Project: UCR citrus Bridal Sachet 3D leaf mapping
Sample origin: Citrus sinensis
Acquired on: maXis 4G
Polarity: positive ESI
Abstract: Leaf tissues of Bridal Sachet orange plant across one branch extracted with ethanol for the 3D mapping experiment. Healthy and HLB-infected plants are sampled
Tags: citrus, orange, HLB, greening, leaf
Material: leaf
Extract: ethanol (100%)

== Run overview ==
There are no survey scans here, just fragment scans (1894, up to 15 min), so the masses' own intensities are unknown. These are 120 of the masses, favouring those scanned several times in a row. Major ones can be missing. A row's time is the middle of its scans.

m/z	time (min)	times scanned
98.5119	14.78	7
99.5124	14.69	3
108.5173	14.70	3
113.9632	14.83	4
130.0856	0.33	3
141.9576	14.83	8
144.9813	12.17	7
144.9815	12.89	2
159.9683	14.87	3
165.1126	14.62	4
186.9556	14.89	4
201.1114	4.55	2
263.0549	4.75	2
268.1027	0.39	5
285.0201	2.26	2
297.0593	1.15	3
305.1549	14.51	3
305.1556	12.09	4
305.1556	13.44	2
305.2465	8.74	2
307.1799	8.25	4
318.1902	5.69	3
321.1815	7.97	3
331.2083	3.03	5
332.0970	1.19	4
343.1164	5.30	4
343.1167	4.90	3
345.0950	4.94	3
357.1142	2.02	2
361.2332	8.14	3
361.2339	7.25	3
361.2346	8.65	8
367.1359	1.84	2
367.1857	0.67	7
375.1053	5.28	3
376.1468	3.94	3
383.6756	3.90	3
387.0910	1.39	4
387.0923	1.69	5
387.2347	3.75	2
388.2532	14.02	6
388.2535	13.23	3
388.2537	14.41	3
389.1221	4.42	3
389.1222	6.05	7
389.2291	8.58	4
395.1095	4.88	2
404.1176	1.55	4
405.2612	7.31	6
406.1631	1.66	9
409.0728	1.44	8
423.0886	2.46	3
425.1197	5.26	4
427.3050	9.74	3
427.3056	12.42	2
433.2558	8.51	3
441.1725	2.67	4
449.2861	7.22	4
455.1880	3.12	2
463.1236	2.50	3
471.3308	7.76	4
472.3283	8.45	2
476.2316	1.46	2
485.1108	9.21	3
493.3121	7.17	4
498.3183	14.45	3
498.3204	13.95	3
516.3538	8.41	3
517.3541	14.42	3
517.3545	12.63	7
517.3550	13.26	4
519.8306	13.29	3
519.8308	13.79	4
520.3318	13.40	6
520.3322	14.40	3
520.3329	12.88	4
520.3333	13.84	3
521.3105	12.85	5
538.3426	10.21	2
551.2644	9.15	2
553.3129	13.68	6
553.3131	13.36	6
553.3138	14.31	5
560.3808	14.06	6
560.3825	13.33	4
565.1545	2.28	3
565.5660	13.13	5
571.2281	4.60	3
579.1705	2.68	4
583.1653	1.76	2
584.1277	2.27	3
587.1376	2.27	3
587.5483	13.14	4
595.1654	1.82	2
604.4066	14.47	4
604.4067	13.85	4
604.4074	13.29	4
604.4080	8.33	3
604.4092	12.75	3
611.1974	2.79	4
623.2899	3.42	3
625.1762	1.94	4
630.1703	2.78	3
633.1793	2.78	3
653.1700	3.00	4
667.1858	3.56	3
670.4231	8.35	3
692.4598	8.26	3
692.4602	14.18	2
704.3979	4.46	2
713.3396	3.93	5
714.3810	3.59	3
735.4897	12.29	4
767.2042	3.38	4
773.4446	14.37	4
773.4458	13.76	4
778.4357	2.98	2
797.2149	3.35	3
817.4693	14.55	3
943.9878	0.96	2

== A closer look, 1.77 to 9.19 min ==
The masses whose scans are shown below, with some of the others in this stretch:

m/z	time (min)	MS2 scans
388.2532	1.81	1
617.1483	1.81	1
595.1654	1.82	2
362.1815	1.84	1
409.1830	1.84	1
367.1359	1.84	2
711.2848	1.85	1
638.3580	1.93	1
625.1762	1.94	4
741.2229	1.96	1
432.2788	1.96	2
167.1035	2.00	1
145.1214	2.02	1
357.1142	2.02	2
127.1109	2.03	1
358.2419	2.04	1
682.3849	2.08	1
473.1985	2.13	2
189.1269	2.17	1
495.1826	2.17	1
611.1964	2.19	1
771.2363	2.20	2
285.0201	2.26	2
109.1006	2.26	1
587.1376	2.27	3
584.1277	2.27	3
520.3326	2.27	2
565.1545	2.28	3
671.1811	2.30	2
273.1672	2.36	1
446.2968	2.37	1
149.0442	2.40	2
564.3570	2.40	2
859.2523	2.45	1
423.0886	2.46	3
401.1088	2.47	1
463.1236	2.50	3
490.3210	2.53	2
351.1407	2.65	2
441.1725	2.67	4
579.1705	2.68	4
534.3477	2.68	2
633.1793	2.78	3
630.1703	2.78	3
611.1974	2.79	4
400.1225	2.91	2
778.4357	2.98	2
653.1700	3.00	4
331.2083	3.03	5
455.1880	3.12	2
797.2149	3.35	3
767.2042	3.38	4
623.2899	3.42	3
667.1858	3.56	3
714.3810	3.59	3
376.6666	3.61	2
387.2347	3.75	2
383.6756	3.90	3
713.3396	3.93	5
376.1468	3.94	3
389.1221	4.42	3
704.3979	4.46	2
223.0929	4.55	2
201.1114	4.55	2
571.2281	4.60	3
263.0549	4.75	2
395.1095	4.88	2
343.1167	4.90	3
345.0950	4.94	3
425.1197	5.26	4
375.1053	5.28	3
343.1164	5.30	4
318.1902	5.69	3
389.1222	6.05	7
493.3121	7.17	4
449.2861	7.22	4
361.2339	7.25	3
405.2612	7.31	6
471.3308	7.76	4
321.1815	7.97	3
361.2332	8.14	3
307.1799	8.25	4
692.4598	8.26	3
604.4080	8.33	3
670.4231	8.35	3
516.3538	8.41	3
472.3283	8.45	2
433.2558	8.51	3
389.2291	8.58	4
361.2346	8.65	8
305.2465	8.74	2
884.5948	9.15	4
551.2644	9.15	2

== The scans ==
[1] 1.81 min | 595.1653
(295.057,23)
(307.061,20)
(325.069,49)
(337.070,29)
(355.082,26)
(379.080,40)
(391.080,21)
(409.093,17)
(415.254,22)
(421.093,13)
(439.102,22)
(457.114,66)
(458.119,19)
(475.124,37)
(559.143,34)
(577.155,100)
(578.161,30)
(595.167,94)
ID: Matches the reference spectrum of Vicenin 2. Formula C27H30O15, ion [M+H]+, structure c12oc(-c3ccc(O)cc3)cc(=O)c1c(O)c(C1OC(CO)C(O)C(O)C1O)c(O)c2C1OC(CO)C(O)C(O)C1O.

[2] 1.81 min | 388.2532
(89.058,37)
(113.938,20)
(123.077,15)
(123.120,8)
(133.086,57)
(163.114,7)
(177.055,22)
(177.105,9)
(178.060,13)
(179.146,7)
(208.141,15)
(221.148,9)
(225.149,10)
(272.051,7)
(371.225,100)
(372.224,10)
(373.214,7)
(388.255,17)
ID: Precursor loses NH3 to 371.225. Likely Octaethylene glycol, OCCOCCOCCOCCOCCOCCOCCOCCO (C16H34O9, [M+NH4]+). Estimated probability 0.85. Class: Organooxygen compounds. A better scan would help confirm this.
Candidates for C16H34O9 [M+NH4]+, with the chance of each: Octaethylene glycol, OCCOCCOCCOCCOCCOCCOCCOCCO 0.85 | something else 0.15

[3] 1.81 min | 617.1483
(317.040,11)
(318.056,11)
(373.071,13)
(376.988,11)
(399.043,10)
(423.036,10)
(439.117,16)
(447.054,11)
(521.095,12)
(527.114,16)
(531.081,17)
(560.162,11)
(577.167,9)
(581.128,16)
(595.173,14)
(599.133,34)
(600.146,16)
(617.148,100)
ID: Appears at about the same time as scan 1, and the two masses fit one molecule, C27H30O15, as [M+H]+ there and [M+Na]+ here. The ion is then C27H30NaO15+.
Candidates for C27H30O15 [M+Na]+, with the chance of each: Vicenin 2, O=c1cc(-c2ccc(O)cc2)oc2c(C3OC(CO)C(O)C(O)C3O)c(O)c(C3OC(CO)C(O)C(O)C3O)c(O)c12 0.24 | O=C(C=Cc1ccc(O)cc1)C1=C(O)C2=C(OC3C2OC(CO)C(O)C3O)C(O)(C2OC(CO)C(O)C(O)C2O)C1=O 0.05 | something else 0.71

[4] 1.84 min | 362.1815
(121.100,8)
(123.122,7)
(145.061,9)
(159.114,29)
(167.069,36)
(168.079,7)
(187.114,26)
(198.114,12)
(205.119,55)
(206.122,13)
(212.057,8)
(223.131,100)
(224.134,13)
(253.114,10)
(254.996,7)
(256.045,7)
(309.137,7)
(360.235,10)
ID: The ion is C16H28NO8+. A better scan would help confirm this.

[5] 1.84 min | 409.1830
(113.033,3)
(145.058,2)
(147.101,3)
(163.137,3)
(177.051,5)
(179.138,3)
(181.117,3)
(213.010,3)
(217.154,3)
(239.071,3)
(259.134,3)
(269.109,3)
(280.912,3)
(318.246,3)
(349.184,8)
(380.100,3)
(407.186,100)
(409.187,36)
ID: Appears at about the same time as scan 2, and together they fit one molecule, C16H34O9, as [M+NH4]+ there and [M+K]+ here. The ion is then C16H34KO9+.

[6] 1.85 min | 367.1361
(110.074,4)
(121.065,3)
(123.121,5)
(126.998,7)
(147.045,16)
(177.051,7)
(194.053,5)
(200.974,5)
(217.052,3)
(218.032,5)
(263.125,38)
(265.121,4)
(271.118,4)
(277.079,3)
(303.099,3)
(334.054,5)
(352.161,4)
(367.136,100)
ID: Tentative composition C16H24NaO8+. Estimated probability 0.58.

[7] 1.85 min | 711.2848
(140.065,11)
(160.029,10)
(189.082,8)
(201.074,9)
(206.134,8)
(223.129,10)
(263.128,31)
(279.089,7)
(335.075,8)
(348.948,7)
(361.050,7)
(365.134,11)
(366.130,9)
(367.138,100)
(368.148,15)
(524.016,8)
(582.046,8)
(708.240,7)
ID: The ion is C32H48NaO16+. A better scan would help confirm this. Estimated probability 0.96.

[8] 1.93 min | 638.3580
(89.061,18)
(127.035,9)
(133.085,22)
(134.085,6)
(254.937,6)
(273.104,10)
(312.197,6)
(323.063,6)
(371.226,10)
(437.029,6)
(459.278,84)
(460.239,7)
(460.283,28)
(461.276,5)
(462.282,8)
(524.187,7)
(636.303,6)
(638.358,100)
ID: Ion C26H56NO16+, likely [M+NH4]+ of C26H52O16; structure open. Estimated probability 0.90. Class: Organooxygen compounds. A better scan would help confirm this.
Candidates for C26H52O16 [M+NH4]+, with the chance of each: OCCOCCOCCOCCOCCOCCOCCOCCOCCOCCOC1OC(CO)C(O)C(O)C1O (in silico) 0.19 | something else 0.81

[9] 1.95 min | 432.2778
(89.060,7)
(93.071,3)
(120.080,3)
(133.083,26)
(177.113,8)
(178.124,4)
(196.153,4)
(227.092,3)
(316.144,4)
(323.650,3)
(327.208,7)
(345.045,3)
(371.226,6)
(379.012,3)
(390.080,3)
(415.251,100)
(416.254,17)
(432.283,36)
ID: Precursor loses NH3 to 415.251. Likely Nonaethylene glycol, OCCOCCOCCOCCOCCOCCOCCOCCOCCO (C18H38O10, [M+NH4]+). Estimated probability 0.82.
Candidates for C18H38O10 [M+NH4]+, with the chance of each: Nonaethylene glycol, OCCOCCOCCOCCOCCOCCOCCOCCOCCO 0.82 | something else 0.18

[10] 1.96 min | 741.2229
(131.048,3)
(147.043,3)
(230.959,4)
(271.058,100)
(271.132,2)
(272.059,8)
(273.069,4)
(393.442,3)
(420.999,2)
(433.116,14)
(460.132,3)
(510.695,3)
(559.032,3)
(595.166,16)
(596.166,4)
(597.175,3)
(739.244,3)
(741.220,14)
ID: Precursor loses C6H10O4 to 595.166. Ion C33H41O19+, likely [M+H]+ of C33H40O19; structure open. Estimated probability 0.82.

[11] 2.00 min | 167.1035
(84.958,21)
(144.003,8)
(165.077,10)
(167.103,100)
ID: Tentative composition C6H11N6+. A better scan would help confirm this.

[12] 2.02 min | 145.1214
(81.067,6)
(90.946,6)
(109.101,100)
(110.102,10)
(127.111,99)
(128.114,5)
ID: Precursor loses H2O to 127.111, 2 H2O to 109.101. Ion C8H17O2+, likely [M+H]+ of C8H16O2; structure open. Estimated probability 0.86.
Candidates for C8H16O2 [M+H]+, with the chance of each: Tetrahydro-2,5-dimethyl-2H-pyranmethanol, CC1CCC(C)(CO)OC1 0.13 | something else 0.87

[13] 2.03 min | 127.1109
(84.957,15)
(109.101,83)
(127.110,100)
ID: Elutes with scan 12, and the two masses fit one molecule, C8H16O2, as [M+H]+ there and [M+H-H2O]+ here. That would make the ion C8H15O+.

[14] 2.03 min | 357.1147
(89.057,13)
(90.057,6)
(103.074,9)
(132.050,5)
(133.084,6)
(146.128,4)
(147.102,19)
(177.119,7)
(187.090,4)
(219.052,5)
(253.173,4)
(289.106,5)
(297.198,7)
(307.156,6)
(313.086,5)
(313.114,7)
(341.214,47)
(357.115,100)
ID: Tentative composition C14H22NaO9+. Another ion of the same compound would help confirm this.

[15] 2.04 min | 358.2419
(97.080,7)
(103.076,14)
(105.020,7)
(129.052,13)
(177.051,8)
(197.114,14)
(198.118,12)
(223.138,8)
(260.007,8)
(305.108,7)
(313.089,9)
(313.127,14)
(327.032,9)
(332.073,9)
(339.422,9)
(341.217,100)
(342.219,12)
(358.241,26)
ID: Ion C15H36NO8+, likely [M+NH4]+ of C15H32O8; structure open. Estimated probability 0.92. Class: Organooxygen compounds. A better scan would help confirm this.
Candidates for C15H32O8 [M+NH4]+, with the chance of each: COCCOCCOCCOCCOCCOCCOCCO 0.40 | OCCCOCCOCCOCCOCCOCCOCCO 0.22 | CC(O)COCCOCCOCCOCCOCCOCCO 0.03 | something else 0.35

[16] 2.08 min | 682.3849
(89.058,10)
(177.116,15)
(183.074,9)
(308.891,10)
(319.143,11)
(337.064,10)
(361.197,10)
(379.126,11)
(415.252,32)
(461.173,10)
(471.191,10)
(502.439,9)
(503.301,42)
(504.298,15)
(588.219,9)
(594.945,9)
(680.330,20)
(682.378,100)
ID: The ion is C28H60NO17+. A better scan would help confirm this.

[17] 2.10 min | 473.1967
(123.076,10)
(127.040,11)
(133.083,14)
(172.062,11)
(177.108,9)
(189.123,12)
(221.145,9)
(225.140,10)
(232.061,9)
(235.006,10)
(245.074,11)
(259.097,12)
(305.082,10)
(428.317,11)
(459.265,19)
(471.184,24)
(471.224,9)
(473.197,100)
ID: Tentative composition C22H33O11+. A better scan would help confirm this.

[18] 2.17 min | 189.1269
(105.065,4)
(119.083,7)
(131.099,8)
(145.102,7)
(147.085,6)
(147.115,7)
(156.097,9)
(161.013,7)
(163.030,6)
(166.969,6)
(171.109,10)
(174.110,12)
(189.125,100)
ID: Precursor loses C2H2O to 147.115. The ion is C13H17O+. A better scan would help confirm this.

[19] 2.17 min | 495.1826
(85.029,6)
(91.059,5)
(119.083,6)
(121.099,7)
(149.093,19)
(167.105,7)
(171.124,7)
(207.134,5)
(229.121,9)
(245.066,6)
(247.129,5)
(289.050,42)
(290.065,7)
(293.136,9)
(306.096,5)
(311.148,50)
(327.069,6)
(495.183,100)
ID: Tentative composition C24H31O11+. A better scan would help confirm this.

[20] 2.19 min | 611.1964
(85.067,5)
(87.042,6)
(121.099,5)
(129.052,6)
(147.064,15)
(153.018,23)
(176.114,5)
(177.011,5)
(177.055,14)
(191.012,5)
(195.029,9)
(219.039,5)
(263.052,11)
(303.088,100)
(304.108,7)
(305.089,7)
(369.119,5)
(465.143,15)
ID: Likely Hesperidin, COc1ccc(C2CC(=O)c3c(O)cc(OC4OC(COC5OC(C)C(O)C(O)C5O)C(O)C(O)C4O)cc3O2)cc1O or a close isomer (C28H34O15, [M+H]+). Estimated probability 0.90.
Candidates for C28H34O15 [M+H]+, with the chance of each: Hesperidin, COc1ccc(C2CC(=O)c3c(O)cc(OC4OC(COC5OC(C)C(O)C(O)C5O)C(O)C(O)C4O)cc3O2)cc1O 0.25 | COc1ccc(C2CC(=O)c3c(O)cc(OC4OC(C)C(O)C(O)C4OC4OC(CO)C(O)C(O)C4O)cc3O2)cc1O 0.10 | Clematin, COc1cc(C2CC(=O)c3c(O)cc(OC4OC(COC5OC(C)C(O)C(O)C5O)C(O)C(O)C4O)cc3O2)ccc1O 0.08 | COc1cc(O)cc(C2CC(=O)c3c(O)cc(OC4OC(CO)C(O)C(O)C4OC4OC(C)C(O)C(O)C4O)cc3O2)c1 0.05 | Neohesperidin, COc1ccc(C2CC(=O)c3c(O)cc(OC4OC(CO)C(O)C(O)C4OC4OC(C)C(O)C(O)C4O)cc3O2)cc1O 0.05 | something else 0.47

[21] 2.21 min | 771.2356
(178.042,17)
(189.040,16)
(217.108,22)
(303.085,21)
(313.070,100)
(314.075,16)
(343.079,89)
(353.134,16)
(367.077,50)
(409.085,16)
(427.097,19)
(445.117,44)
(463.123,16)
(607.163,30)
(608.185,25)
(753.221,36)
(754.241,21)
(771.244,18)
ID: Precursor loses H2O to 753.221. Tentative composition C34H43O20+. Estimated probability 0.84.

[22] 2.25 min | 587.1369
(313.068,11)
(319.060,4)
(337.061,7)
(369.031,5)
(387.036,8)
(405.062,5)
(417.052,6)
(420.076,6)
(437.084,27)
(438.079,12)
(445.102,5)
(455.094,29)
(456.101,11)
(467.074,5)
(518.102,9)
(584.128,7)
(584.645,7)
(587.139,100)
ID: Precursor loses C5H8O4 to 455.094. Ion C26H28NaO14+, likely [M+Na]+ of C26H28O14; structure open. Estimated probability 0.99.
Candidates for C26H28O14 [M+Na]+, with the chance of each: O=c1cc(-c2ccc(O)cc2)oc2c(C3OC(CO)C(O)C(O)C3OC3OC(CO)C(O)C3O)c(O)cc(O)c12 0.06 | Isovitexin 2''-O-arabinoside, O=c1cc(-c2ccc(O)cc2)oc2cc(O)c(C3OC(CO)C(O)C(O)C3OC3OCC(O)C(O)C3O)c(O)c12 0.04 | O=c1cc(-c2ccc(O)cc2)oc2c(C3OC(CO)C(O)C(O)C3OC3OCC(O)C(O)C3O)c(O)cc(O)c12 0.03 | something else 0.87

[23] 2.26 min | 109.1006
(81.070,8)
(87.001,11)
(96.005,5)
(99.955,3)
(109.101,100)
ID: Precursor loses C2H4 to 81.070. Tentative composition C8H13+. A better scan would help confirm this.

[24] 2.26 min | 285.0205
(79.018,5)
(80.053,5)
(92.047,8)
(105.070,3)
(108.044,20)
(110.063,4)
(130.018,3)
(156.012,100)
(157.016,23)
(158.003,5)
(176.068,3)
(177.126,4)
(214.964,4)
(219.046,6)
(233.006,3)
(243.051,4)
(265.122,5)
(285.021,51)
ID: Likely Sulfachloropyridazine, Nc1ccc(S(=O)(=O)Nc2ccc(Cl)nn2)cc1 (C10H9ClN4O2S, [M+H]+). Estimated probability 0.87. Class: Benzene and substituted derivatives.
Candidates for C10H9ClN4O2S [M+H]+, with the chance of each: Sulfachloropyridazine, Nc1ccc(S(=O)(=O)Nc2ccc(Cl)nn2)cc1 0.87 | Sulfaclozine, Nc1ccc(S(=O)(=O)Nc2cncc(Cl)n2)cc1 0.04 | something else 0.09

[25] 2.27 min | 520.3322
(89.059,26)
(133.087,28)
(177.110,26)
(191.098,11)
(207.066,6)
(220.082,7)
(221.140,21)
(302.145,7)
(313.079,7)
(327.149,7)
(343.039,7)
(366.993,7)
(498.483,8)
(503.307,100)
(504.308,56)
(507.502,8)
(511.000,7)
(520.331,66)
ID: Precursor loses NH3 to 503.307. Tentative composition C22H50NO12+. Estimated probability 0.65.

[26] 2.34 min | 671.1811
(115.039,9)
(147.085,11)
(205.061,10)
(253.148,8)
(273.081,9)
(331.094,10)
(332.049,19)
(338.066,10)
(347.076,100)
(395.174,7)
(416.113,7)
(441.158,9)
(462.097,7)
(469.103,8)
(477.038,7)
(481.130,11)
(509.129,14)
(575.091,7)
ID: Precursor loses C6H10O5 to 509.129, C12H20O10 to 347.076. Tentative composition C29H35O18+. Estimated probability 0.86. Class: Flavonoids.

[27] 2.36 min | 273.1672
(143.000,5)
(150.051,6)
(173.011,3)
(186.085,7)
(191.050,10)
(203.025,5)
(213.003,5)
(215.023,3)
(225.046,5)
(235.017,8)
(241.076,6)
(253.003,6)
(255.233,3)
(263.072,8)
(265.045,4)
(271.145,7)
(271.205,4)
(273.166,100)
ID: The ion is C12H26NaO5+. Another ion of the same compound would help confirm this.

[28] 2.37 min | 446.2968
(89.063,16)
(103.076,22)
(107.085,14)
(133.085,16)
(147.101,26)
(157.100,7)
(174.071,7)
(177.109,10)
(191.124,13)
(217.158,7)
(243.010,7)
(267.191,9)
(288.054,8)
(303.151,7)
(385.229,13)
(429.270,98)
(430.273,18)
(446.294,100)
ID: Precursor loses NH3 to 429.270. Tentative composition C19H44NO10+. Estimated probability 0.58.
Candidates for C19H40O10 [M+NH4]+, with the chance of each: nonaethylene glycol monomethyl ether, COCCOCCOCCOCCOCCOCCOCCOCCOCCO 0.38 | something else 0.62

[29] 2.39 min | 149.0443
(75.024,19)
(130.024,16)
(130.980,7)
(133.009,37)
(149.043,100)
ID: Tentative composition C5H9O5+. A better scan would help confirm this.

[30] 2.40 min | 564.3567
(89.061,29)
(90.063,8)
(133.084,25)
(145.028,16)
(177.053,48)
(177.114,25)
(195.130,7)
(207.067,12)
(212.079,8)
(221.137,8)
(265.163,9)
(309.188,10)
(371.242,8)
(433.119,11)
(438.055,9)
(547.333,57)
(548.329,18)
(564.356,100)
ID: Tentative composition C24H54NO13+. Estimated probability 0.65.

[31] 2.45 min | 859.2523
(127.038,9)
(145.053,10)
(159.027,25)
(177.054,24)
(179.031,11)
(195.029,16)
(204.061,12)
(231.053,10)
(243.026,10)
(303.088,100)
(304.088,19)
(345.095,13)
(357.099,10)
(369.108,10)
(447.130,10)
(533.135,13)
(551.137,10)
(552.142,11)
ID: Tentative composition C37H47O23+. A better scan would help confirm this. Estimated probability 0.81.

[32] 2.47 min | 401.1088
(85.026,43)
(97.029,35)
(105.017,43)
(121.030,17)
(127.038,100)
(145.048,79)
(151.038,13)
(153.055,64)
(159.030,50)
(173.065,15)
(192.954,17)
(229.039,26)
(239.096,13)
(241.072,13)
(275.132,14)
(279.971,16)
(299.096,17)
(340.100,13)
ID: Tentative composition C17H21O11+. A better scan would help confirm this. Estimated probability 0.80.

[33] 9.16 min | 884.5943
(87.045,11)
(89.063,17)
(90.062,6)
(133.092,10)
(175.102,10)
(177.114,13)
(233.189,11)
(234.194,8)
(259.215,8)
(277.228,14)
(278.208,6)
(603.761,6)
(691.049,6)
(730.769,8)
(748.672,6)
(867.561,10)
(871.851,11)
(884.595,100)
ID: Precursor loses NH3 to 867.561. Fragments with one fitting formula: 87.045 C4H7O2+. Formula: undetermined. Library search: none.

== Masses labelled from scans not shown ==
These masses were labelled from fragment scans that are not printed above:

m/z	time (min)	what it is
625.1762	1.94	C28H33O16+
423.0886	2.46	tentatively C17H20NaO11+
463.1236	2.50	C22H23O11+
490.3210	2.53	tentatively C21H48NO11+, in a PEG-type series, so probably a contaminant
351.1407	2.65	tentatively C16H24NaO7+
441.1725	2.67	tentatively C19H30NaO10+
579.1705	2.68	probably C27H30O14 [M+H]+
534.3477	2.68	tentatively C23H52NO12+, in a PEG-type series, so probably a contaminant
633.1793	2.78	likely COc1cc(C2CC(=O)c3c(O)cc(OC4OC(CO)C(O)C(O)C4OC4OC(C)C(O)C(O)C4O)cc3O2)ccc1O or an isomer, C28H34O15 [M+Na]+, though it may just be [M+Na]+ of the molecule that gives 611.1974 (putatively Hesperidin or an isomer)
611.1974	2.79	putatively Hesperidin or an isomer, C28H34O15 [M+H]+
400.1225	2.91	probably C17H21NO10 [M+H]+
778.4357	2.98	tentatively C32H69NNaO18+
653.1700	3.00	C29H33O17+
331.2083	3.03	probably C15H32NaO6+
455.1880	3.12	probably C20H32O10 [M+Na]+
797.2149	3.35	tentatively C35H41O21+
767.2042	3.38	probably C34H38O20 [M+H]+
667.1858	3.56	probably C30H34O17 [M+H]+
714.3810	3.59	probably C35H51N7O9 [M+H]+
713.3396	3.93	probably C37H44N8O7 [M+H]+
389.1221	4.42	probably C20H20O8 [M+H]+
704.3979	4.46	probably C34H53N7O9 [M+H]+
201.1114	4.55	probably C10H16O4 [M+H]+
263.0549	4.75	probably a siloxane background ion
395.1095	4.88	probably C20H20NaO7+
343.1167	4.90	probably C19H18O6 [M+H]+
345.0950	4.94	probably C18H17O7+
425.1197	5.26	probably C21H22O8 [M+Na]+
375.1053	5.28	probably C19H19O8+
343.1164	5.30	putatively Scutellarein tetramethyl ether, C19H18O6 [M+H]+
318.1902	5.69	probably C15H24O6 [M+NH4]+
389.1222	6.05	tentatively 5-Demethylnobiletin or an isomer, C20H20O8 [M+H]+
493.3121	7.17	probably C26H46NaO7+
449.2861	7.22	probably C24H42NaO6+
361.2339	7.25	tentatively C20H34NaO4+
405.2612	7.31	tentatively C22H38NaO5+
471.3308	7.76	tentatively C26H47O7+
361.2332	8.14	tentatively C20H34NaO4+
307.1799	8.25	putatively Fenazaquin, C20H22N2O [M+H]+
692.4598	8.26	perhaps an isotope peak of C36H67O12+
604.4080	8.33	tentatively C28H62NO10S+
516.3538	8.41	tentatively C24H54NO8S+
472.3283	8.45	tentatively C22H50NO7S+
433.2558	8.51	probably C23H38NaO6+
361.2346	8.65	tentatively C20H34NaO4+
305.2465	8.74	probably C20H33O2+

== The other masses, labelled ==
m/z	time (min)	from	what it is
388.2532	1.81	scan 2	likely Octaethylene glycol, C16H34O9 [M+NH4]+, usually a lab contaminant
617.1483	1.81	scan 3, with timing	probably [M+Na]+ of the molecule that gives 595.1654 (putatively Vicenin 2)
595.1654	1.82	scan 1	putatively Vicenin 2, C27H30O15 [M+H]+
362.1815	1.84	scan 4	probably C16H28NO8+
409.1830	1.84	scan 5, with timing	probably [M+K]+ of the molecule that gives 388.2532 (likely Octaethylene glycol), usually a lab contaminant
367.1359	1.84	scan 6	tentatively C16H24NaO8+
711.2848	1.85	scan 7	probably C32H48NaO16+
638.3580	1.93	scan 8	probably C26H52O16 [M+NH4]+
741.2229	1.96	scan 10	probably C33H40O19 [M+H]+
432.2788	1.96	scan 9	likely Nonaethylene glycol, C18H38O10 [M+NH4]+, usually a lab contaminant
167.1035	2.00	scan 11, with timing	tentatively C6H11N6+, though it may just be [M+Na]+ of the molecule that gives 145.1214 (C8H16O2)
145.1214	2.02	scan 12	probably C8H16O2 [M+H]+
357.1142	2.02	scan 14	tentatively C14H22NaO9+
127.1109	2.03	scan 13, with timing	probably [M+H-H2O]+ of the molecule that gives 145.1214 (C8H16O2)
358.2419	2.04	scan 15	probably C15H32O8 [M+NH4]+
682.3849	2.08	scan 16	probably C28H60NO17+
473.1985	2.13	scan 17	tentatively C22H33O11+
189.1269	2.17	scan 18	probably C13H17O+
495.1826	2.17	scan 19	tentatively C24H31O11+
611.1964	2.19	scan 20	likely Hesperidin or an isomer, C28H34O15 [M+H]+
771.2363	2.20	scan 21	tentatively C34H43O20+
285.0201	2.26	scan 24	likely Sulfachloropyridazine, C10H9ClN4O2S [M+H]+, often an added standard
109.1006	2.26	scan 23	tentatively C8H13+
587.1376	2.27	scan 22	probably C26H28O14 [M+Na]+
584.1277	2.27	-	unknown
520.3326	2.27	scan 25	tentatively C22H50NO12+
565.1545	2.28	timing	probably [M+H]+ of the molecule that gives 587.1376 (C26H28O14)
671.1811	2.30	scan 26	tentatively C29H35O18+
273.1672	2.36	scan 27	probably C12H26NaO5+
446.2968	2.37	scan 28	tentatively C19H44NO10+, in a PEG-type series, so probably a contaminant
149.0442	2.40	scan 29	tentatively C5H9O5+
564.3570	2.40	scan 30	tentatively C24H54NO13+
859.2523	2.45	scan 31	tentatively C37H47O23+
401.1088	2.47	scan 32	tentatively C17H21O11+
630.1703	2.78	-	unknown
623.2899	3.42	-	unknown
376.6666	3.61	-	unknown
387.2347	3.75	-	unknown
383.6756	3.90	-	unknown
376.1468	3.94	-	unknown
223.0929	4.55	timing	probably [M+Na]+ of the molecule that gives 201.1114 (C10H16O4)
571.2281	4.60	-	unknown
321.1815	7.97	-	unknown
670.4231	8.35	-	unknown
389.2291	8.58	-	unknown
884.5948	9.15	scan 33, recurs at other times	unknown (perhaps background, or a peak's tail)
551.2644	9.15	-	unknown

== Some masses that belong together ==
- At 1.81 min, 2 masses probably come from one molecule, likely Octaethylene glycol (C16H34O9), usually a lab contaminant: 388.2532 [M+NH4]+ and 409.1830 [M+K]+.
- At 1.82 min, 2 masses probably come from one molecule, putatively Vicenin 2 (C27H30O15): 595.1654 [M+H]+ and 617.1483 [M+Na]+.
- At 2.02 min, 2 masses probably come from one molecule, C8H16O2: 145.1214 [M+H]+ and 127.1109 [M+H-H2O]+.
- At 2.27 min, 2 masses probably come from one molecule, C26H28O14: 587.1376 [M+Na]+ and 565.1545 [M+H]+.
- At 4.55 min, 2 masses probably come from one molecule, C10H16O4: 201.1114 [M+H]+ and 223.0929 [M+Na]+.